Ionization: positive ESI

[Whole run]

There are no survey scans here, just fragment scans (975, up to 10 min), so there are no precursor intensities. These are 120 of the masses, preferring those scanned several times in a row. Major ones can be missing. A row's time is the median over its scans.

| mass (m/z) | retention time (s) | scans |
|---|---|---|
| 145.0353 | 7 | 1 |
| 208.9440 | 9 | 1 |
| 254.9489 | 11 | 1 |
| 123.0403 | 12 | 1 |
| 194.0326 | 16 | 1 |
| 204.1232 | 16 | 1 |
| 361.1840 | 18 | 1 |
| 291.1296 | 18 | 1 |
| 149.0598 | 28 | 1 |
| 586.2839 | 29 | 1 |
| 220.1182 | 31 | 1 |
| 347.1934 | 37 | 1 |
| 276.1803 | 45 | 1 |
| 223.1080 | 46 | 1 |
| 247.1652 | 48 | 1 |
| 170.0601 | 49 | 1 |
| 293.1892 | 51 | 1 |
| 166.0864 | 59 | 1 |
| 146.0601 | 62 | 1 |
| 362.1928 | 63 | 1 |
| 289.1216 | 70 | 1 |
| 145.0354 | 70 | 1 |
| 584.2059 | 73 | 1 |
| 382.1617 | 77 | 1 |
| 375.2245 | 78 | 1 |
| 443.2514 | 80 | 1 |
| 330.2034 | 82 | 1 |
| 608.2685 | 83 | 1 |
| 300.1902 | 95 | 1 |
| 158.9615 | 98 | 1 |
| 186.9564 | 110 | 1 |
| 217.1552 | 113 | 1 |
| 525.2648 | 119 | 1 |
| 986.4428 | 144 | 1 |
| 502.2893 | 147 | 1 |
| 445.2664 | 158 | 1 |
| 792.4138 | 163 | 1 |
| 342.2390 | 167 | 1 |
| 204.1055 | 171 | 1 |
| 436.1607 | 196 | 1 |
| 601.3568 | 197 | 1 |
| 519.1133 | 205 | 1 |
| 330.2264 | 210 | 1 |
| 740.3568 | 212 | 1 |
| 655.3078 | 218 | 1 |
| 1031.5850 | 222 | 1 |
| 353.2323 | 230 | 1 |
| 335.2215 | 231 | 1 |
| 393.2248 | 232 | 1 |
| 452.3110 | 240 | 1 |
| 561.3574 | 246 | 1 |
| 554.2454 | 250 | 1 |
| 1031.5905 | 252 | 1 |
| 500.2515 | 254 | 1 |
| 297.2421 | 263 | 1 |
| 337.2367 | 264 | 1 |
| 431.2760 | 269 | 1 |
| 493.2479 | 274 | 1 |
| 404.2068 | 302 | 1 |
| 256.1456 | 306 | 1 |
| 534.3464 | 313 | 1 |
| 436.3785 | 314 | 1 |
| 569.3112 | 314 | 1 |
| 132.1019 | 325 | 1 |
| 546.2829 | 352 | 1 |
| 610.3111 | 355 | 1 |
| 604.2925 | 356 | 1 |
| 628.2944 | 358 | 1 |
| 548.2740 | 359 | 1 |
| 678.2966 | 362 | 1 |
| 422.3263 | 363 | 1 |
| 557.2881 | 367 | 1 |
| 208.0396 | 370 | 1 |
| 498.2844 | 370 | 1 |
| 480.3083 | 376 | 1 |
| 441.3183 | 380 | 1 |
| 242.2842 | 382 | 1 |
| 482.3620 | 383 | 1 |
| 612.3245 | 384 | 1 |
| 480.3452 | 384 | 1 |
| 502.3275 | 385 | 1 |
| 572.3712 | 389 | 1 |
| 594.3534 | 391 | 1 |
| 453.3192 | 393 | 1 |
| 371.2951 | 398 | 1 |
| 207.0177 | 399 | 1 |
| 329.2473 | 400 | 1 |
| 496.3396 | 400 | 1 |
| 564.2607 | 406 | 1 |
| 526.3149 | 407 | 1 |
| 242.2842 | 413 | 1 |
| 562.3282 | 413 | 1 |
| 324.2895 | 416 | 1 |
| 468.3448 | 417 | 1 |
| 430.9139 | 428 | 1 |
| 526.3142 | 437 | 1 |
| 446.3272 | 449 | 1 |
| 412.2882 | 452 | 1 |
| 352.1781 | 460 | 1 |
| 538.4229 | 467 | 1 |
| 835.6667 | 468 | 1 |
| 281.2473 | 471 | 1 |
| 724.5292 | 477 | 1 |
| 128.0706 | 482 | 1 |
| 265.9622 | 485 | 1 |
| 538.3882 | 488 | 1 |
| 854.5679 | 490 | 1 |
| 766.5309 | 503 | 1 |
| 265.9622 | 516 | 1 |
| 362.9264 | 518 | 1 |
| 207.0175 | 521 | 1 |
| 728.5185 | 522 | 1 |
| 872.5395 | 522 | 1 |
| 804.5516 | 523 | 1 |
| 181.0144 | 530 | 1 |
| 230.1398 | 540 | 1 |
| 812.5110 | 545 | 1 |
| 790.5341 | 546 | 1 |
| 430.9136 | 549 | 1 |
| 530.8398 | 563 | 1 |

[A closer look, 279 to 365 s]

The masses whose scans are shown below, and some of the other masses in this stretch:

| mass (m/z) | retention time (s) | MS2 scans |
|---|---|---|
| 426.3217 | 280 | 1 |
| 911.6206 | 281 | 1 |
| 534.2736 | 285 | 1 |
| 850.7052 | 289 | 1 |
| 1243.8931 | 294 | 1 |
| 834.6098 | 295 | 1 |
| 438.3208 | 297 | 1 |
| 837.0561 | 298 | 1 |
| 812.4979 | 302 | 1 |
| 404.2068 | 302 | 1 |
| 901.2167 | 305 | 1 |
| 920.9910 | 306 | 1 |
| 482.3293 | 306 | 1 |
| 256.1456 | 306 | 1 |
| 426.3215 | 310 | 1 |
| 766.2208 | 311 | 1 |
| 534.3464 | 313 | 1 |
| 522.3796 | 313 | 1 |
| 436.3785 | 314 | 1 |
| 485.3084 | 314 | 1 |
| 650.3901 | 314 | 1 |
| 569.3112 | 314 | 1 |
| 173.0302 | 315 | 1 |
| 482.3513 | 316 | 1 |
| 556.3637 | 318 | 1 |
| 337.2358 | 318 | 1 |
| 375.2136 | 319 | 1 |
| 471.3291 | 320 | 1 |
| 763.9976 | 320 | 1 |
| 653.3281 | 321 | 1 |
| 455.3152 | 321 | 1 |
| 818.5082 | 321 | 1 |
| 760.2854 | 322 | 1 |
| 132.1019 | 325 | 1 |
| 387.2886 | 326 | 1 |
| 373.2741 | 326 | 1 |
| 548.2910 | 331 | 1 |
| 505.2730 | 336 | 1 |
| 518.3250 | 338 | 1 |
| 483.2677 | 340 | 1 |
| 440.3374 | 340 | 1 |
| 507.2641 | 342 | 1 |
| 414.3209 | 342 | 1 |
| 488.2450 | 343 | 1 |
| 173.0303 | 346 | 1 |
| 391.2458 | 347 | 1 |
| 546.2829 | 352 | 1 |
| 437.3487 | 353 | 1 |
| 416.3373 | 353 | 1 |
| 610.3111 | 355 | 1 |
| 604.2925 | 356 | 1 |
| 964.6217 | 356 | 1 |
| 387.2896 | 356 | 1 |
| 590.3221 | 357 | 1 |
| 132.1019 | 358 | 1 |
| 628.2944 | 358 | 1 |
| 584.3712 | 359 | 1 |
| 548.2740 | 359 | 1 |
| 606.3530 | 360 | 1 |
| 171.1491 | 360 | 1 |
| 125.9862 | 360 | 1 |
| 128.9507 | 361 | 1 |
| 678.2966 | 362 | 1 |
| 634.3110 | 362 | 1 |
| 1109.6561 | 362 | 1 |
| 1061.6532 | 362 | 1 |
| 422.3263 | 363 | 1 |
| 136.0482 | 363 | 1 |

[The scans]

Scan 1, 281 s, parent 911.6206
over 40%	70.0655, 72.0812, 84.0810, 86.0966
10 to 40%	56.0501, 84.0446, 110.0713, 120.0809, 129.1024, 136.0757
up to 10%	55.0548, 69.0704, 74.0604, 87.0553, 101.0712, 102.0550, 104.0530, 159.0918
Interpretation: Fragments with one fitting formula: 159.0918 C10H11N2+, 136.0757 C8H10NO+, 129.1024 C6H13N2O+, 120.0809 C8H10N+, 110.0713 C5H8N3+, 102.0550 C4H8NO2+, 101.0712 C4H9N2O+, 87.0553 C3H7N2O+, 86.0966 C5H12N+, 84.0810 C5H10N+, 84.0446 C4H6NO+, 74.0604 C3H8NO+, 72.0812 C4H10N+, 70.0655 C4H8N+, 69.0704 C5H9+, 56.0501 C3H6N+, 55.0548 C4H7+. Possible markers: 136.0757 (tyrosine immonium), 120.0809 (phenylalanine immonium), 110.0713 (histidine immonium).

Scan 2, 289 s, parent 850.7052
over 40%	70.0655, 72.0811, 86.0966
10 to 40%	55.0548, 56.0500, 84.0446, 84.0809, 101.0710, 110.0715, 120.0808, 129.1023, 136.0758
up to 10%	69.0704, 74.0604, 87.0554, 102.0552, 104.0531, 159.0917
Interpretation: Fragments with one fitting formula: 159.0917 C10H11N2+, 136.0758 C8H10NO+, 129.1023 C6H13N2O+, 120.0808 C8H10N+, 110.0715 C5H8N3+, 102.0552 C4H8NO2+, 101.0710 C4H9N2O+, 87.0554 C3H7N2O+, 86.0966 C5H12N+, 84.0809 C5H10N+, 84.0446 C4H6NO+, 74.0604 C3H8NO+, 72.0811 C4H10N+, 70.0655 C4H8N+, 69.0704 C5H9+, 56.0500 C3H6N+, 55.0548 C4H7+. Possible markers: 136.0758 (tyrosine immonium), 120.0808 (phenylalanine immonium), 110.0715 (histidine immonium).

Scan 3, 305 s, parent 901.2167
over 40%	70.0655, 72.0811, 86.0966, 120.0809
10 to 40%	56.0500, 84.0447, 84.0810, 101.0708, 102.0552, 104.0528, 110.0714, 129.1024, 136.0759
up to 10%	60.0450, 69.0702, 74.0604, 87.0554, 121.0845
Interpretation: Fragments with one fitting formula: 136.0759 C8H10NO+, 129.1024 C6H13N2O+, 120.0809 C8H10N+, 110.0714 C5H8N3+, 102.0552 C4H8NO2+, 101.0708 C4H9N2O+, 87.0554 C3H7N2O+, 86.0966 C5H12N+, 84.0810 C5H10N+, 84.0447 C4H6NO+, 74.0604 C3H8NO+, 72.0811 C4H10N+, 70.0655 C4H8N+, 69.0702 C5H9+, 60.0450 C2H6NO+, 56.0500 C3H6N+. Possible markers: 136.0759 (tyrosine immonium), 120.0809 (phenylalanine immonium), 86.0966 (leucine or isoleucine immonium).

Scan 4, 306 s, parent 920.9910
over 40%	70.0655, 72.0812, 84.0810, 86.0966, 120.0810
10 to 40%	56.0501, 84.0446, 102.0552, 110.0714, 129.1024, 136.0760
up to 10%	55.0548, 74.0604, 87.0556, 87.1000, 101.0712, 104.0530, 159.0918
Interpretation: Fragments with one fitting formula: 159.0918 C10H11N2+, 136.0760 C8H10NO+, 129.1024 C6H13N2O+, 120.0810 C8H10N+, 110.0714 C5H8N3+, 102.0552 C4H8NO2+, 101.0712 C4H9N2O+, 87.0556 C3H7N2O+, 86.0966 C5H12N+, 84.0810 C5H10N+, 84.0446 C4H6NO+, 74.0604 C3H8NO+, 72.0812 C4H10N+, 70.0655 C4H8N+, 56.0501 C3H6N+, 55.0548 C4H7+. Possible markers: 136.0760 (tyrosine immonium), 120.0810 (phenylalanine immonium), 110.0714 (histidine immonium).

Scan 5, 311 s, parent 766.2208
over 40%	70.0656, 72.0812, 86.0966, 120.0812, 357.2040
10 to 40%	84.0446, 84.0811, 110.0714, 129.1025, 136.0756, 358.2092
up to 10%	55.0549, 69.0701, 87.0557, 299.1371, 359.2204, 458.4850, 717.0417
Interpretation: Fragments with one fitting formula: 136.0756 C8H10NO+, 129.1025 C6H13N2O+, 120.0812 C8H10N+, 110.0714 C5H8N3+, 87.0557 C3H7N2O+, 86.0966 C5H12N+, 84.0811 C5H10N+, 84.0446 C4H6NO+, 72.0812 C4H10N+, 70.0656 C4H8N+, 69.0701 C5H9+, 55.0549 C4H7+. Possible markers: 120.0812 (phenylalanine immonium), 110.0714 (histidine immonium), 86.0966 (leucine or isoleucine immonium).

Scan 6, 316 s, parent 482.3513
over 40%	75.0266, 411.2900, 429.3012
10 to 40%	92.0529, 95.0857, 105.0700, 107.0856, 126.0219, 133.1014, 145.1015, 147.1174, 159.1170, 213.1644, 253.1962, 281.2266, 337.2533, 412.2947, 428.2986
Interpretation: Fragments with one fitting formula: 159.1170 C12H15+, 147.1174 C11H15+, 145.1015 C11H13+, 133.1014 C10H13+, 107.0856 C8H11+, 105.0700 C8H9+, 95.0857 C7H11+.

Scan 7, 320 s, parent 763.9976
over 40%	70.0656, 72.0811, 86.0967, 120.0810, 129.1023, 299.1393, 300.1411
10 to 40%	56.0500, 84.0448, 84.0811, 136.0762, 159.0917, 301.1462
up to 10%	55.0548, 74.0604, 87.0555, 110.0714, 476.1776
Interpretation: Fragments with one fitting formula: 159.0917 C10H11N2+, 136.0762 C8H10NO+, 129.1023 C6H13N2O+, 120.0810 C8H10N+, 110.0714 C5H8N3+, 87.0555 C3H7N2O+, 86.0967 C5H12N+, 84.0811 C5H10N+, 84.0448 C4H6NO+, 74.0604 C3H8NO+, 72.0811 C4H10N+, 70.0656 C4H8N+, 56.0500 C3H6N+, 55.0548 C4H7+. Possible markers: 159.0917 (tryptophan immonium), 136.0762 (tyrosine immonium), 120.0810 (phenylalanine immonium).

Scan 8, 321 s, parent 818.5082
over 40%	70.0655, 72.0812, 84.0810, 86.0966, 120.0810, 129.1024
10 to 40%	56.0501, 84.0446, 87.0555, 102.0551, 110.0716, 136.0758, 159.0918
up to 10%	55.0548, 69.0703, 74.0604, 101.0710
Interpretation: Fragments with one fitting formula: 159.0918 C10H11N2+, 136.0758 C8H10NO+, 129.1024 C6H13N2O+, 120.0810 C8H10N+, 110.0716 C5H8N3+, 102.0551 C4H8NO2+, 101.0710 C4H9N2O+, 87.0555 C3H7N2O+, 86.0966 C5H12N+, 84.0810 C5H10N+, 84.0446 C4H6NO+, 74.0604 C3H8NO+, 72.0812 C4H10N+, 70.0655 C4H8N+, 56.0501 C3H6N+, 55.0548 C4H7+. Possible markers: 159.0918 (tryptophan immonium), 136.0758 (tyrosine immonium), 120.0810 (phenylalanine immonium).

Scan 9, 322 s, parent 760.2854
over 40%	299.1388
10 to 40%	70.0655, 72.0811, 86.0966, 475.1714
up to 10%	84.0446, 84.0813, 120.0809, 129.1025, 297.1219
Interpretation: Fragments with one fitting formula: 129.1025 C6H13N2O+, 120.0809 C8H10N+, 86.0966 C5H12N+, 84.0813 C5H10N+, 72.0811 C4H10N+, 70.0655 C4H8N+.

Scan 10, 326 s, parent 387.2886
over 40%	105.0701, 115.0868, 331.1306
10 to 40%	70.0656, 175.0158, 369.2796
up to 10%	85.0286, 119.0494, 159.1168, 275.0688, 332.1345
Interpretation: Fragments with one fitting formula: 159.1168 C12H15+, 115.0868 C5H11N2O+, 105.0701 C8H9+, 85.0286 C4H5O2+, 70.0656 C4H8N+.

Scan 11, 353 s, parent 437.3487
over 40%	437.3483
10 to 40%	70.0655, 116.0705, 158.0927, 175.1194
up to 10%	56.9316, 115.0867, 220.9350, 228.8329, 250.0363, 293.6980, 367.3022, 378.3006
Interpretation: Probably FA 18:2 amide of arginine, C24H44N4O3, as [M+H]+. (p = 0.74).
Peaks:
437.3483 = C24H45N4O3+ (precursor)
378.3006 = C23H40NO3+ (CH5N3 lost)
175.1194 = C6H15N4O2+
158.0927 = C6H12N3O2+
116.0705 = C5H10NO2+
115.0867 = C5H11N2O+
70.0655 = C4H8N+

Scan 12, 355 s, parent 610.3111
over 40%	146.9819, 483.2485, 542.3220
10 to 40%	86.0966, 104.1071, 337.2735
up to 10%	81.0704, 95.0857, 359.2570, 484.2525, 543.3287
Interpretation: Fragments with one fitting formula: 104.1071 C5H14NO+, 86.0966 C5H12N+. Possible markers: 86.0966 (leucine or isoleucine immonium).

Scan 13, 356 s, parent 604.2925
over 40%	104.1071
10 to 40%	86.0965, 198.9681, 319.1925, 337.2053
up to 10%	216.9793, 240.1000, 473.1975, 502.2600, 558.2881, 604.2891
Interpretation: Fragments with one fitting formula: 104.1071 C5H14NO+, 86.0965 C5H12N+. Possible markers: 104.1071 (choline), 86.0965 (leucine or isoleucine immonium).

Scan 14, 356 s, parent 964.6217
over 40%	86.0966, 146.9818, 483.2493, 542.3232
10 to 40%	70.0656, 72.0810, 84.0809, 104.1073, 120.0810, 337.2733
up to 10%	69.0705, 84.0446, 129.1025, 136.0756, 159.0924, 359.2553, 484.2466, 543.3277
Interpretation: Fragments with one fitting formula: 129.1025 C6H13N2O+, 120.0810 C8H10N+, 104.1073 C5H14NO+, 86.0966 C5H12N+, 84.0809 C5H10N+, 84.0446 C4H6NO+, 72.0810 C4H10N+, 70.0656 C4H8N+. Possible markers: 86.0966 (leucine or isoleucine immonium), 84.0809 (lysine or pipecolate immonium), 70.0656 (proline immonium).

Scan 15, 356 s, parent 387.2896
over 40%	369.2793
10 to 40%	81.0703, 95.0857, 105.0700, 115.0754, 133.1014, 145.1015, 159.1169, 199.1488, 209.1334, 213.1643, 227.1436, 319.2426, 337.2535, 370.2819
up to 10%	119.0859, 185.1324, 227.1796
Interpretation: C25H42O5, seen as [M+H-2H2O]+; assigned to Cholic Acid, Methyl Ester, COC(=O)CCC(C)C1CCC2C3C(O)CC4CC(O)CCC4(C)C3CC(O)C12C. (p = 0.92).
Peaks:
369.2793 = C25H37O2+ (H2O lost)
337.2535 = C24H33O+
319.2426 = C24H31+
227.1796 = C17H23+
227.1436 = C16H19O+
213.1643 = C16H21+
209.1334 = C16H17+
199.1488 = C15H19+
185.1324 = C14H17+
159.1169 = C12H15+
145.1015 = C11H13+
133.1014 = C10H13+
119.0859 = C9H11+
115.0754 = C6H11O2+
105.0700 = C8H9+
95.0857 = C7H11+
81.0703 = C6H9+
Chance of each structure for C25H42O5 [M+H-2H2O]+:
0.92 Cholic Acid, Methyl Ester, COC(=O)CCC(C)C1CCC2C3C(O)CC4CC(O)CCC4(C)C3CC(O)C12C
0.08 not listed

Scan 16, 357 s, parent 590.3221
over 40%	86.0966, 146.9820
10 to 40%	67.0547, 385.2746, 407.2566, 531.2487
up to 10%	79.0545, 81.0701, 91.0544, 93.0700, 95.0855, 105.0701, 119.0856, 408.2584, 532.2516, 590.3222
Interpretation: A weak lead: LPC 22:6, C30H50NO7P, [M+Na]+. (p = 0.60).
Peaks:
590.3222 = C30H50NNaO7P+ (precursor)
531.2487 = C27H41NaO7P+ (C3H9N lost)
385.2746 = C25H37O3+
146.9820 = C2H5NaO4P+
119.0856 = C9H11+
105.0701 = C8H9+
95.0855 = C7H11+
93.0700 = C7H9+
91.0544 = C7H7+
86.0966 = C5H12N+
81.0701 = C6H9+
79.0545 = C6H7+
67.0547 = C5H7+

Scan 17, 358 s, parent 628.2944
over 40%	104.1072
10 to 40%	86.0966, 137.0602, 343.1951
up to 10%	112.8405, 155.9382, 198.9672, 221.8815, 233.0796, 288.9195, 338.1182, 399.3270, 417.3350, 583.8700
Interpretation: Fragments with one fitting formula: 137.0602 C8H9O2+, 104.1072 C5H14NO+, 86.0966 C5H12N+. Possible markers: 104.1072 (choline), 86.0966 (leucine or isoleucine immonium).

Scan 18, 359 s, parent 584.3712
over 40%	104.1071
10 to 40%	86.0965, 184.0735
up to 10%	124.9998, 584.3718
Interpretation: Ion formula probably C31H55NO7P+. (p = 0.78).
Peaks:
584.3718 = C31H55NO7P+ (precursor)
184.0735 = C5H15NO4P+
124.9998 = C2H6O4P+
104.1071 = C5H14NO+
86.0965 = C5H12N+

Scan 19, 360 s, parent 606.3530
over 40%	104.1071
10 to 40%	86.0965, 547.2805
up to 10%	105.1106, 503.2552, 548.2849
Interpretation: A weak lead: LPC 23:5, C31H54NO7P, [M+Na]+. (p = 0.53).
Peaks:
547.2805 = C28H45NaO7P+ (C3H9N lost)
503.2552 = C26H41NaO6P+
104.1071 = C5H14NO+
86.0965 = C5H12N+

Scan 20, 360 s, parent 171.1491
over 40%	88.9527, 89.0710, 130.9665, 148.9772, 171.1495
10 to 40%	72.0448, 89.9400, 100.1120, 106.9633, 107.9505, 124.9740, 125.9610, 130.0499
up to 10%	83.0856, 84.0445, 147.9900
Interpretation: Likely formula C9H18N2O ([M+H]+, ion C9H19N2O+). Some main peaks are unassigned, so the spectrum may be mixed.

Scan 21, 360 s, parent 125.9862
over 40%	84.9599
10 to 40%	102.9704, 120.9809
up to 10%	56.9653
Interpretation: Probably not a sample metabolite as such: calcium adduct ion, CaC3H4NO2+. (p = 0.65)

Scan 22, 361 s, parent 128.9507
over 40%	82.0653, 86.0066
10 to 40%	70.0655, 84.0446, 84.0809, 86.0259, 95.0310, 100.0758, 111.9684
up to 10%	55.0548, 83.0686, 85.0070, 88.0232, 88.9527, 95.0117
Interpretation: Unknown.

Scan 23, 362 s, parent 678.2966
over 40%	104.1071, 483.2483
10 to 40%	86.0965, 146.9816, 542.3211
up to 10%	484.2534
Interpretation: Fragments with one fitting formula: 104.1071 C5H14NO+, 86.0965 C5H12N+. Possible markers: 104.1071 (choline), 86.0965 (leucine or isoleucine immonium).

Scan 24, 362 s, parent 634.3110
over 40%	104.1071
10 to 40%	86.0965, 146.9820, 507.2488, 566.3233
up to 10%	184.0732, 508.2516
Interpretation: Formula candidates: C31H50NNaO9P+, score 0.17. Fragments with one fitting formula: 104.1071 C5H14NO+, 86.0965 C5H12N+. Possible markers: 104.1071 (choline).

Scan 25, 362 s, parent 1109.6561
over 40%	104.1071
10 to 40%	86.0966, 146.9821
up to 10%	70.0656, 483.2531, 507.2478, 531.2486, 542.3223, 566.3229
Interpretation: Ion formula probably C56H100N2NaO14P2+. (p = 0.64).
Peaks:
146.9821 = C2H5NaO4P+
104.1071 = C5H14NO+
86.0966 = C5H12N+
70.0656 = C4H8N+

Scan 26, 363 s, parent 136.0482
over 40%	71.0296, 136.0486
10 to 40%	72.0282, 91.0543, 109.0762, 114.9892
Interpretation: Ion formula probably C4H7N3NaO+. This ion alone may not settle the call.

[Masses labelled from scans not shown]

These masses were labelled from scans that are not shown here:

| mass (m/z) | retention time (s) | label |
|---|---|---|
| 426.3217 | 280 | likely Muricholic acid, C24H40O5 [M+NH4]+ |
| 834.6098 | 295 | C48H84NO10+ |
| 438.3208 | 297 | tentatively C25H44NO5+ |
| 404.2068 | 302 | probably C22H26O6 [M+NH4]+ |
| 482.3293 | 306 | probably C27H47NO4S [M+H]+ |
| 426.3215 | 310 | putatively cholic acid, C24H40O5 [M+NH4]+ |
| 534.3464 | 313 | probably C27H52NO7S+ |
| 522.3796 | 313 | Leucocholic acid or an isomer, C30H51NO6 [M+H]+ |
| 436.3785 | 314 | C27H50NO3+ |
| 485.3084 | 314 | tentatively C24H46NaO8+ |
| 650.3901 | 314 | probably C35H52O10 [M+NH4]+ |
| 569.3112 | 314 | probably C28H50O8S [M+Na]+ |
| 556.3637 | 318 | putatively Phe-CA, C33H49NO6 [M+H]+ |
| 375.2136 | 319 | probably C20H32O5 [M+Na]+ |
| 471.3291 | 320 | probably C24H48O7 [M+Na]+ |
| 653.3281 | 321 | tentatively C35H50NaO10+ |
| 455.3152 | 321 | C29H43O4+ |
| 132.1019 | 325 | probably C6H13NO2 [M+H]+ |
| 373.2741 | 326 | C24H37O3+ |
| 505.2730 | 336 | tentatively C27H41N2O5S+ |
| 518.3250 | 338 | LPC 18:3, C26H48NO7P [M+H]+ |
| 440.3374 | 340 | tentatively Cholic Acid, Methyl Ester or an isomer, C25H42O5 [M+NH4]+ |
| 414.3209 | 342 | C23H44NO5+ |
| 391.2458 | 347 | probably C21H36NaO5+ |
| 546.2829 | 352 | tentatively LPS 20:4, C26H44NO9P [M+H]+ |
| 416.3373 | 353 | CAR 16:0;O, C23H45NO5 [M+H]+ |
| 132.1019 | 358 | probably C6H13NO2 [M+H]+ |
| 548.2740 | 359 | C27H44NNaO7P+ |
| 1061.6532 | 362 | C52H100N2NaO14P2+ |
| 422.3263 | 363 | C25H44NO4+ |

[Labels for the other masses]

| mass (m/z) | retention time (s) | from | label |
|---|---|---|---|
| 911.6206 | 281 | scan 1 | unknown |
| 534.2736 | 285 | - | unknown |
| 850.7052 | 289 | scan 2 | unknown |
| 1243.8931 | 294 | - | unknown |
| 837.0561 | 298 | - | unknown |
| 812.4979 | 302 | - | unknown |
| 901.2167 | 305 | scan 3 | unknown |
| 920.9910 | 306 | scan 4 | unknown |
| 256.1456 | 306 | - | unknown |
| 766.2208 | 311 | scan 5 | unknown |
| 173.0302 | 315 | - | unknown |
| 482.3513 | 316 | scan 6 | unknown |
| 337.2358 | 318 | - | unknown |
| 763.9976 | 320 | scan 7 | unknown |
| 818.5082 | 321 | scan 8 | unknown |
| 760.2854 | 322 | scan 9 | unknown |
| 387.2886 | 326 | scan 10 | unknown |
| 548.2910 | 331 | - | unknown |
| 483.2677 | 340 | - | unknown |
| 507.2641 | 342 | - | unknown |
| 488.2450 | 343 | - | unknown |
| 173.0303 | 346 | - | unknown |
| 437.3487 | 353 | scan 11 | likely FA 18:2 amide of arginine, C24H44N4O3 [M+H]+ |
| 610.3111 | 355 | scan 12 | unknown |
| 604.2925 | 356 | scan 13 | unknown |
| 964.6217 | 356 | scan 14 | unknown |
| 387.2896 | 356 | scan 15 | Cholic Acid, Methyl Ester, C25H42O5 [M+H-2H2O]+ |
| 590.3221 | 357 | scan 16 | tentatively LPC 22:6, C30H50NO7P [M+Na]+ |
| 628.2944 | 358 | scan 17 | unknown |
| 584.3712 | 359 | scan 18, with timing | probably [M+H]+ of the molecule that gives 606.3530 (tentatively LPC 23:5) |
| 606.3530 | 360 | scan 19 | tentatively LPC 23:5, C31H54NO7P [M+Na]+ |
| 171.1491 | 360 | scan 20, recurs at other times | probably C9H18N2O [M+H]+ (the spectrum may be mixed) (perhaps background, or a peak's tail) |
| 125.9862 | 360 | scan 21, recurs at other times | probably a calcium adduct ion (perhaps background, or a peak's tail) |
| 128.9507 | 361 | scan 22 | unknown |
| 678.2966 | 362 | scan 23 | unknown |
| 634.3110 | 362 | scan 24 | unknown |
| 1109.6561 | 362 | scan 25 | tentatively C56H100N2NaO14P2+ |
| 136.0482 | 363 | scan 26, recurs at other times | tentatively C4H7N3NaO+ (perhaps background, or a peak's tail) |

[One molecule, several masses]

- At 360 s, 2 masses probably come from one molecule, tentatively LPC 23:5 (C31H54NO7P): 606.3530 [M+Na]+ and 584.3712 [M+H]+.